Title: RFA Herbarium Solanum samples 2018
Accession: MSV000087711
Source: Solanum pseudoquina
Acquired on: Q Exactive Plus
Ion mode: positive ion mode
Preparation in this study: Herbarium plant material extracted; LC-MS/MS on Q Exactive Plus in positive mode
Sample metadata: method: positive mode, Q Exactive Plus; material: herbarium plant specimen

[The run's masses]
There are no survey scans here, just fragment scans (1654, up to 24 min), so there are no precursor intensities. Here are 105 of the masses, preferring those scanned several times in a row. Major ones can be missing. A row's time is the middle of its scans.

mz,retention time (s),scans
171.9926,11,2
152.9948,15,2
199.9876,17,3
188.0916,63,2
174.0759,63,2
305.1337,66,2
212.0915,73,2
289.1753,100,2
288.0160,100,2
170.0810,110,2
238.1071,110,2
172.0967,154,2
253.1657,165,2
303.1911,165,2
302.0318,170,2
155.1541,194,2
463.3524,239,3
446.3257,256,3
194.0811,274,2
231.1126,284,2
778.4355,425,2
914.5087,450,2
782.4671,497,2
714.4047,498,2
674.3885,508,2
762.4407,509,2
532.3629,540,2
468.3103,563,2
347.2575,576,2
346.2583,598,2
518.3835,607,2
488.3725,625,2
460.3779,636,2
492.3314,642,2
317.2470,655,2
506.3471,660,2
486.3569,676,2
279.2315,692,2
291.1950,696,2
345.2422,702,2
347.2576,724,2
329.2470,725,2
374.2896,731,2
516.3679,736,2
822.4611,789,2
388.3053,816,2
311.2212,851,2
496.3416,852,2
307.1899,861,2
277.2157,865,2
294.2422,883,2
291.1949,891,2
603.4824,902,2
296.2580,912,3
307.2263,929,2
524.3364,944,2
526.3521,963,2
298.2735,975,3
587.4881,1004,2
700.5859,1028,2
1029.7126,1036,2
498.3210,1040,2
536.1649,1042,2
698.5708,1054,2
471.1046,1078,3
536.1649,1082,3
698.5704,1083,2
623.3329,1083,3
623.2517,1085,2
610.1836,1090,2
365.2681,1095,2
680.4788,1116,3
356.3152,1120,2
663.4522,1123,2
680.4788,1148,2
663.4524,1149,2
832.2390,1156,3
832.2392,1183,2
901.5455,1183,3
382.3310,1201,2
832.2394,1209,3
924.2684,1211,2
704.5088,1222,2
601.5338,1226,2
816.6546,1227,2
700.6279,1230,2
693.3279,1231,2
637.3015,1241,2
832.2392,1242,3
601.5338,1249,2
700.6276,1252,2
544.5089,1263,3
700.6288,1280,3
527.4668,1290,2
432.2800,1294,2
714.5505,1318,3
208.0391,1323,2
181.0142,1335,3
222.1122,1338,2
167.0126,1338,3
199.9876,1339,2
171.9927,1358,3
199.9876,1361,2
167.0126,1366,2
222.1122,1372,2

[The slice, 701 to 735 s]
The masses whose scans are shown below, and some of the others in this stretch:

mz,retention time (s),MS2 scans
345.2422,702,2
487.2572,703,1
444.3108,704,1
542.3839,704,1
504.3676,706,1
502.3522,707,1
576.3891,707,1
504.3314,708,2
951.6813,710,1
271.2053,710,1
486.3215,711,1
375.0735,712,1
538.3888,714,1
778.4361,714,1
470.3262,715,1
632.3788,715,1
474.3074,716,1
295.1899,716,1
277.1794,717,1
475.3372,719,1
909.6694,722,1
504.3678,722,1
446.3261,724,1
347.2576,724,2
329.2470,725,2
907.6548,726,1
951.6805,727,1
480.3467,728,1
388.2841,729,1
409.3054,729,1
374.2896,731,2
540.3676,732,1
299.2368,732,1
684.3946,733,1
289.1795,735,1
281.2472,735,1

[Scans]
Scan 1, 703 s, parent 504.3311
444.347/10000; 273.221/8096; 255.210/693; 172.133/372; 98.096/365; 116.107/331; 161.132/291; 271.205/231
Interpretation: Ion formula probably C29H46NO6+.
Peak assignments: 255.210: C19H27+; 273.221: C19H29O+

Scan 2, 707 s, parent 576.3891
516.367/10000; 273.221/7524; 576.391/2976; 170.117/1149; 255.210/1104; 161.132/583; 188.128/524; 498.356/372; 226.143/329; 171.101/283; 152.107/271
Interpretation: C33H54NO7+; most likely C33H53NO7 as [M+H]+. No structure assigned. Class: Steroids and steroid derivatives.
Peak assignments: 161.132: C12H17+; 170.117: C9H16NO2+; 188.128: C9H18NO3+; 255.210: C19H27+; 273.221: C19H29O+; 516.367: C31H50NO5+ (loss of C2H4O2); 576.391: precursor

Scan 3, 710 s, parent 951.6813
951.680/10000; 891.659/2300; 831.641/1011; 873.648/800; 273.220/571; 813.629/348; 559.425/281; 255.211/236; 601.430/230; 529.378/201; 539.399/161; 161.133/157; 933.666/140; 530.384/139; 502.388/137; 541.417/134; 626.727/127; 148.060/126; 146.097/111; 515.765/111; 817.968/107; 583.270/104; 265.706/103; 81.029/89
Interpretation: Neutral losses: C2H4O2 to 891.659. Fragments with one fitting formula: 161.133 C12H17+.

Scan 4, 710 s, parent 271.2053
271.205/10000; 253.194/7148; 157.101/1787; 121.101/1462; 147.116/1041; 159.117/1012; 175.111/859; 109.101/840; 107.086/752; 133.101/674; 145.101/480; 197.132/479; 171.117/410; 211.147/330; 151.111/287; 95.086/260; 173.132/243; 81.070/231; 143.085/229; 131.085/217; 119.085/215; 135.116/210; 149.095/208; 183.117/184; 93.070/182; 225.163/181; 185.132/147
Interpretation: Ion formula C19H27O+; adduct and structure open. Class: Steroids and steroid derivatives.
Peak assignments: 107.086: C8H11+ (loss of C11H16O); 109.101: C8H13+ (loss of C11H14O); 121.101: C9H13+ (loss of C10H14O); 133.101: C10H13+ (loss of C9H14O); 145.101: C11H13+ (loss of C8H14O); 147.116: C11H15+ (loss of C8H12O); 151.111: C10H15O+ (loss of C9H12); 157.101: C12H13+ (loss of C7H14O); 159.117: C12H15+ (loss of C7H12O); 171.117: C13H15+ (loss of C6H12O); 175.111: C12H15O+ (loss of C7H12); 197.132: C15H17+ (loss of C4H10O); 211.147: C16H19+ (loss of C3H8O); 253.194: C19H25+ (loss of H2O); 271.205: precursor

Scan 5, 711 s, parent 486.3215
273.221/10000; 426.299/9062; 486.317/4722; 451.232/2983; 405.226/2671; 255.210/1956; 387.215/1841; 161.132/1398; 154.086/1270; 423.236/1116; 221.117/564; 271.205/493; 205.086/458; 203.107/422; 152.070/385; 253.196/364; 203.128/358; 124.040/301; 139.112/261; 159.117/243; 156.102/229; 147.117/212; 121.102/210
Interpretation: C29H44NO5+; most likely C29H43NO5 as [M+H]+. No structure assigned. Class: Steroids and steroid derivatives.
Peak assignments: 154.086: C8H12NO2+; 161.132: C12H17+; 203.107: C13H15O2+; 205.086: C12H13O3+; 221.117: C13H17O3+; 255.210: C19H27+; 271.205: C19H27O+; 273.221: C19H29O+; 387.215: C23H31O5+ (loss of C6H13N); 426.299: C27H40NO3+ (loss of C2H4O2); 486.317: precursor

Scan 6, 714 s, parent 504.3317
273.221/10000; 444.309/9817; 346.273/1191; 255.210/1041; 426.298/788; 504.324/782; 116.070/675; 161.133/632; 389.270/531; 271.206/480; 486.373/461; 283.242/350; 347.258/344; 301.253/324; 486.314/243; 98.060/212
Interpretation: C29H46NO6+; most likely C29H45NO6 as [M+H]+. No structure assigned. Class: Steroids and steroid derivatives.
Peak assignments: 116.070: C5H10NO2+; 161.133: C12H17+; 255.210: C19H27+; 271.206: C19H27O+; 273.221: C19H29O+; 346.273: C22H36NO2+ (loss of C7H10O4); 444.309: C27H42NO4+ (loss of C2H4O2)
Possible structures for C29H45NO6 [M+H]+ (probability): CC(=O)OC1CC(C(=O)O)CNC12OC1CC3C4CCC5CC(O)CCC5(C)C4CCC3(C)C1C2C (in silico) (0.11); not listed (0.89)

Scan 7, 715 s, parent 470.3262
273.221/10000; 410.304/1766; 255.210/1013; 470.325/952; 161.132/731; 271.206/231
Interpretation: C29H44NO4+; most likely C29H43NO4 as [M+H]+. No structure assigned. Class: Steroids and steroid derivatives.
Peak assignments: 161.132: C12H17+; 255.210: C19H27+; 273.221: C19H29O+ (loss of C10H15NO3); 410.304: C27H40NO2+ (loss of C2H4O2); 470.325: precursor
Possible structures for C29H43NO4 [M+H]+ (probability): CC(=O)OC1CC2C3CCC4CC(O)CCC4(C)C3CCC2(C)C1C(C)c1ncc(C)cc1O (in silico) (0.17); CC(=O)OC1CC2C3CC=C4CC(O)CCC4(C)C3CCC2(C)C1C(C)C1=NCC(C)C(=O)C1 (0.05); not listed (0.78)

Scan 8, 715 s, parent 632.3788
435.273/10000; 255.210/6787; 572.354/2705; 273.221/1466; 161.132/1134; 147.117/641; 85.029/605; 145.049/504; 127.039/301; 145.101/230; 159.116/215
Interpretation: Ion formula probably C35H54NO9+. This ion alone may not settle the call.
Peak assignments: 85.029: C4H5O2+; 145.049: C6H9O4+; 147.117: C11H15+; 161.132: C12H17+; 255.210: C19H27+; 273.221: C19H29O+; 435.273: C25H39O6+ (loss of C10H15NO3)

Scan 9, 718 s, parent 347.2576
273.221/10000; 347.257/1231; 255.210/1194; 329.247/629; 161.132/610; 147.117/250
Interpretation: C22H35O3+; most likely C22H34O3 as [M+H]+. No structure assigned.
Peak assignments: 161.132: C12H17+ (loss of C10H18O3); 255.210: C19H27+ (loss of C3H8O3); 273.221: C19H29O+ (loss of C3H6O2); 329.247: C22H33O2+ (loss of H2O); 347.257: precursor
Possible structures for C22H34O3 [M+H]+ (probability): Androstanolone propionate, CCC(=O)OC1CCC2C3CCC4CC(=O)CCC4(C)C3CCC12C (0.12); CCC(=O)OC1CCC2(C)C(CCC3C4CCC(=O)C4(C)CCC32)C1 (0.07); CC1C(=O)OC2CC3C4CCC5CC(O)CCC5(C)C4CCC3(C)C21 (0.05); CCOC(=O)C1(C)CCCC2(C)C3CCC4(C)CC3(CCC12)CC4=O (0.04); not listed (0.72)

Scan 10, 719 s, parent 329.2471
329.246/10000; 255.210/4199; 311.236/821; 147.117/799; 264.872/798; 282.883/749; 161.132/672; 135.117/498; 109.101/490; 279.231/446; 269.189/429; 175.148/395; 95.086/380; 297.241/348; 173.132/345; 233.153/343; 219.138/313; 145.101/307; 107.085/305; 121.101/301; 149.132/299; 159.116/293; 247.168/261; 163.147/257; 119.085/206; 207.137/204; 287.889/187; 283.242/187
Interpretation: Appears at about the same time as scan 9, and together they fit one molecule, C22H34O3, as [M+H]+ there and [M+H-H2O]+ here. The ion is then C22H33O2+.
Peak assignments: 95.086: C7H11+; 107.085: C8H11+; 109.101: C8H13+; 119.085: C9H11+; 121.101: C9H13+; 135.117: C10H15+ (loss of C12H18O2); 145.101: C11H13+ (loss of C11H20O2); 147.117: C11H15+ (loss of C11H18O2); 149.132: C11H17+ (loss of C11H16O2); 159.116: C12H15+ (loss of C10H18O2); 161.132: C12H17+ (loss of C10H16O2); 163.147: C12H19+ (loss of C10H14O2); 173.132: C13H17+ (loss of C9H16O2); 175.148: C13H19+ (loss of C9H14O2); 207.137: C13H19O2+ (loss of C9H14); 219.138: C14H19O2+ (loss of C8H14); 233.153: C15H21O2+ (loss of C7H12); 255.210: C19H27+ (loss of C3H6O2); 269.189: C19H25O+ (loss of C3H8O); 279.231: C18H31O2+ (loss of C4H2); 283.242: C21H31+ (loss of CH2O2); 311.236: C22H31O+ (loss of H2O); 329.246: precursor

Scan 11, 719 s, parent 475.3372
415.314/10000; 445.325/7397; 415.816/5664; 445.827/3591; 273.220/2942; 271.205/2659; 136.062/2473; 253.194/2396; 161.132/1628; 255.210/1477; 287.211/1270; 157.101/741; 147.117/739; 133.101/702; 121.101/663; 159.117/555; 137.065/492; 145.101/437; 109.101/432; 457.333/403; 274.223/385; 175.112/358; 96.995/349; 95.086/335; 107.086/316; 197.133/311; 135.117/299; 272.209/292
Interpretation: Fragments with one fitting formula: 161.132 C12H17+, 159.117 C12H15+, 157.101 C12H13+, 147.117 C11H15+, 136.062 C5H6N5+, 133.101 C10H13+, 121.101 C9H13+. Often a marker: 136.062 (protonated adenine); isomers are possible.

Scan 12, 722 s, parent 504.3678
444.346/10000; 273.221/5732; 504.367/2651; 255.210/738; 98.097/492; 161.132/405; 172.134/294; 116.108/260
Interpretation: Ion formula C30H50NO5+; adduct and structure open. Class: Steroids and steroid derivatives.
Peak assignments: 98.097: C6H12N+; 161.132: C12H17+; 255.210: C19H27+; 273.221: C19H29O+; 444.346: C28H46NO3+ (loss of C2H4O2); 504.367: precursor

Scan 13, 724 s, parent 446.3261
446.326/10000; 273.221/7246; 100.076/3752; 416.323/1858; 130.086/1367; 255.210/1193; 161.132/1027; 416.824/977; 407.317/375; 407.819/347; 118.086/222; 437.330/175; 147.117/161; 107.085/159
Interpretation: Ion formula probably C27H44NO4+. Class: Steroids and steroid derivatives.
Peak assignments: 100.076: C5H10NO+; 130.086: C6H12NO2+; 161.132: C12H17+; 255.210: C19H27+ (loss of C8H17NO4); 273.221: C19H29O+ (loss of C8H15NO3); 446.326: precursor

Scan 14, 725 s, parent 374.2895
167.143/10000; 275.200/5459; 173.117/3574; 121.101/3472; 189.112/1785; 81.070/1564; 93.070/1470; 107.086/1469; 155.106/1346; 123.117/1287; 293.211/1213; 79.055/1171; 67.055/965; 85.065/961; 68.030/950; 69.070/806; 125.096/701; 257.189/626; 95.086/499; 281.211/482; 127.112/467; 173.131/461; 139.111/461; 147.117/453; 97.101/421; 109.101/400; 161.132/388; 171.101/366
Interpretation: Ion formula C20H40NO5+; adduct and structure open.
Peak assignments: 67.055: C5H7+; 69.070: C5H9+; 79.055: C6H7+; 81.070: C6H9+; 85.065: C5H9O+; 93.070: C7H9+; 95.086: C7H11+; 97.101: C7H13+; 107.086: C8H11+; 109.101: C8H13+; 121.101: C9H13+; 123.117: C9H15+; 125.096: C8H13O+; 127.112: C8H15O+; 139.111: C9H15O+; 147.117: C11H15+; 155.106: C9H15O2+; 167.143: C11H19O+; 173.117: C9H17O3+; 173.131: C13H17+; 189.112: C9H17O4+ (loss of C11H23NO); 257.189: C18H25O+; 275.200: C18H27O2+; 281.211: C17H29O3+; 293.211: C18H29O3+

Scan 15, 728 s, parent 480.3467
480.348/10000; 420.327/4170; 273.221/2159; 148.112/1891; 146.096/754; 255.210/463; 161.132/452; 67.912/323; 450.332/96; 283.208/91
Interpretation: Ion formula probably C31H46NO3+.
Peak assignments: 146.096: C10H12N+; 148.112: C10H14N+; 161.132: C12H17+; 255.210: C19H27+; 273.221: C19H29O+; 420.327: C29H42NO+ (loss of C2H4O2); 480.348: precursor
Possible structures for C31H45NO3 [M+H]+ (probability): C=C(C)C1CCC2(C)C(C(=O)C=C3C4CC(C)(C(=O)OC)CCC4(C)CCC32C)C1(C)CCC#N (0.20); CC(=O)OC1CCC2(C)C(CC=C3C2CCC2(C)C3CCC2C(C)C(O)Cc2ccncc2C)C1 (0.03); C=C(C=O)C1CCC2(C)C(CC=C3C4C(C)C(C)CCC4(C(=O)OC)CCC32C)C1(C)CCC#N (0.03); not listed (0.74)

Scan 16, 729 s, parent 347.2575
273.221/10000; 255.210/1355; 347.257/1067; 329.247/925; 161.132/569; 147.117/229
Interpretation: Ion formula C22H35O3+; adduct and structure open.
Peak assignments: 161.132: C12H17+ (loss of C10H18O3); 255.210: C19H27+ (loss of C3H8O3); 273.221: C19H29O+ (loss of C3H6O2); 329.247: C22H33O2+ (loss of H2O); 347.257: precursor

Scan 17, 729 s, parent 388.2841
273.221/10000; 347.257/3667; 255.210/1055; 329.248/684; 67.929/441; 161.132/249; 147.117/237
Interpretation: Ion formula C24H38NO3+; adduct and structure open.
Peak assignments: 255.210: C19H27+ (loss of C5H11NO3); 273.221: C19H29O+ (loss of C5H9NO2); 329.248: C22H33O2+ (loss of C2H5NO); 347.257: C22H35O3+ (loss of C2H3N)

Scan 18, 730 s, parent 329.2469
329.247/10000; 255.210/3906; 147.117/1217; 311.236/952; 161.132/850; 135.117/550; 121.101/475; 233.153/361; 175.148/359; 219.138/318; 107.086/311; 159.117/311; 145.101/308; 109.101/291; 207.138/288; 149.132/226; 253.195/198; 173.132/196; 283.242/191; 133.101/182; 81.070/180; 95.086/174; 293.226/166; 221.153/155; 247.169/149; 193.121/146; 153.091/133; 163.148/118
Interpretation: This mass peaks at the same time as that of scan 9, and the two masses fit one molecule, C22H34O3, as [M+H]+ there and [M+H-H2O]+ here. That would make the ion C22H33O2+.
Peak assignments: 81.070: C6H9+; 95.086: C7H11+; 107.086: C8H11+; 109.101: C8H13+; 121.101: C9H13+; 133.101: C10H13+ (loss of C12H20O2); 135.117: C10H15+ (loss of C12H18O2); 145.101: C11H13+ (loss of C11H20O2); 147.117: C11H15+ (loss of C11H18O2); 149.132: C11H17+ (loss of C11H16O2); 159.117: C12H15+ (loss of C10H18O2); 161.132: C12H17+ (loss of C10H16O2); 173.132: C13H17+ (loss of C9H16O2); 175.148: C13H19+ (loss of C9H14O2); 207.138: C13H19O2+ (loss of C9H14); 219.138: C14H19O2+ (loss of C8H14); 233.153: C15H21O2+ (loss of C7H12); 253.195: C19H25+ (loss of C3H8O2); 255.210: C19H27+ (loss of C3H6O2); 283.242: C21H31+ (loss of CH2O2); 293.226: C22H29+ (loss of 2 H2O); 311.236: C22H31O+ (loss of H2O); 329.247: precursor

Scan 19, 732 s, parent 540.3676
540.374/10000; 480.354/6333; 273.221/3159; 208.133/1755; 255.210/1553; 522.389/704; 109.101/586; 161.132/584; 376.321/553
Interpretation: Fragments with one fitting formula: 161.132 C12H17+, 109.101 C8H13+.

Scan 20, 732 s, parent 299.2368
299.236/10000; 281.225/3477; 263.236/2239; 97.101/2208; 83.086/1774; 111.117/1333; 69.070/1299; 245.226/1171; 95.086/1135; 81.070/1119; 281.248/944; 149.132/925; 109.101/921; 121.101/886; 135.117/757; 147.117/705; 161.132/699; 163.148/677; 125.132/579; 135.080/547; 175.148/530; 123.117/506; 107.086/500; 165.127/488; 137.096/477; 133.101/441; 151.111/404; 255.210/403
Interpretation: Ion formula probably C21H31O+.
Peak assignments: 69.070: C5H9+; 81.070: C6H9+; 83.086: C6H11+; 95.086: C7H11+; 97.101: C7H13+; 107.086: C8H11+ (loss of C13H20O); 109.101: C8H13+ (loss of C13H18O); 111.117: C8H15+ (loss of C13H16O); 121.101: C9H13+ (loss of C12H18O); 123.117: C9H15+ (loss of C12H16O); 125.132: C9H17+ (loss of C12H14O); 133.101: C10H13+ (loss of C11H18O); 135.080: C9H11O+ (loss of C12H20); 135.117: C10H15+ (loss of C11H16O); 137.096: C9H13O+ (loss of C12H18); 147.117: C11H15+ (loss of C10H16O); 149.132: C11H17+ (loss of C10H14O); 151.111: C10H15O+ (loss of C11H16); 161.132: C12H17+ (loss of C9H14O); 163.148: C12H19+ (loss of C9H12O); 165.127: C11H17O+ (loss of C10H14); 175.148: C13H19+ (loss of C8H12O); 245.226: C18H29+ (loss of C3H2O); 255.210: C19H27+ (loss of C2H4O); 299.236: precursor

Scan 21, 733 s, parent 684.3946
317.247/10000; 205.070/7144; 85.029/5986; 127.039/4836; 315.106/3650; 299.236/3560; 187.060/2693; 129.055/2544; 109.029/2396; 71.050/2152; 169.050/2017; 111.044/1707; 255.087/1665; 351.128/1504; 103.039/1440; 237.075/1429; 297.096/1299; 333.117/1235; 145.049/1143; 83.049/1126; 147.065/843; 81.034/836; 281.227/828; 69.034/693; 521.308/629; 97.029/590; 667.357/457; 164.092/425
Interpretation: C35H58NO12+; most likely C35H54O12 as [M+NH4]+. No structure assigned. Class: Steroids and steroid derivatives.
Peak assignments: 69.034: C4H5O+; 71.050: C4H7O+; 81.034: C5H5O+; 83.049: C5H7O+; 85.029: C4H5O2+; 97.029: C5H5O2+; 103.039: C4H7O3+; 109.029: C6H5O2+; 111.044: C6H7O2+; 127.039: C6H7O3+; 129.055: C6H9O3+; 145.049: C6H9O4+; 147.065: C6H11O4+; 164.092: C6H14NO4+; 169.050: C8H9O4+; 187.060: C8H11O5+; 205.070: C8H13O6+; 237.075: C12H13O5+; 255.087: C12H15O6+; 281.227: C21H29+; 297.096: C14H17O7+; 299.236: C21H31O+; 315.106: C14H19O8+; 317.247: C21H33O2+; 333.117: C14H21O9+; 351.128: C14H23O10+
Possible structures for C35H54O12 [M+NH4]+ (probability): CC(=O)OCC1OC(OC2CCC3(C)C(CCC4C5CC=C(C(C)=O)C5(C)CCC43)C2)C(OC2OC(C)C(O)C(O)C2O)C(O)C1O (in silico) (0.19); not listed (0.81)

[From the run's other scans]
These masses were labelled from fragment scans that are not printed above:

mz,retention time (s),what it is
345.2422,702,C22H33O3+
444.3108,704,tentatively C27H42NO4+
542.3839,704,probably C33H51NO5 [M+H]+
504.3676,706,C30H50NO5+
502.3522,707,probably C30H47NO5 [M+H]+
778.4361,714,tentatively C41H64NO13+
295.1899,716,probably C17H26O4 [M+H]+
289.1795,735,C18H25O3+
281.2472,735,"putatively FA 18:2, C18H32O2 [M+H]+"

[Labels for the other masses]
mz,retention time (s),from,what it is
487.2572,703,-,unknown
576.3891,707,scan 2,probably C33H53NO7 [M+H]+
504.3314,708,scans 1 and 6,probably C29H45NO6 [M+H]+
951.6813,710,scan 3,unknown
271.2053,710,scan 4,C19H27O+
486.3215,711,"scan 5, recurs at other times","probably C29H43NO5 [M+H]+ (perhaps background, or a peak's tail)"
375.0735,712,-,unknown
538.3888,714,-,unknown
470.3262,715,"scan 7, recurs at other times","probably C29H43NO4 [M+H]+ (perhaps background, or a peak's tail)"
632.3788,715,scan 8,tentatively C35H54NO9+
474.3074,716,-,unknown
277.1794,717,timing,probably [M+H-H2O]+ of the molecule that gives 295.1899 (C17H26O4)
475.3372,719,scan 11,unknown
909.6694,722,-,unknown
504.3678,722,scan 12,C30H50NO5+
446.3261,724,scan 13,tentatively C27H44NO4+
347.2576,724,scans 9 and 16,probably C22H34O3 [M+H]+
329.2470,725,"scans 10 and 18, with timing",probably [M+H-H2O]+ of the molecule that gives 347.2576 (C22H34O3)
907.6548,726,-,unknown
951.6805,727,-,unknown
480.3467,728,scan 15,tentatively C31H46NO3+
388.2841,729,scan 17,C24H38NO3+
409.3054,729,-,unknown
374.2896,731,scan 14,C20H40NO5+
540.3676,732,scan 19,unknown
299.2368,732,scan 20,tentatively C21H31O+
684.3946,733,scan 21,probably C35H54O12 [M+NH4]+

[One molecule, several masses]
- At 716 s, 2 masses probably come from one molecule, C17H26O4: 295.1899 [M+H]+ and 277.1794 [M+H-H2O]+.
- At 724 s, 2 masses probably come from one molecule, C22H34O3: 347.2576 [M+H]+ and 329.2470 [M+H-H2O]+.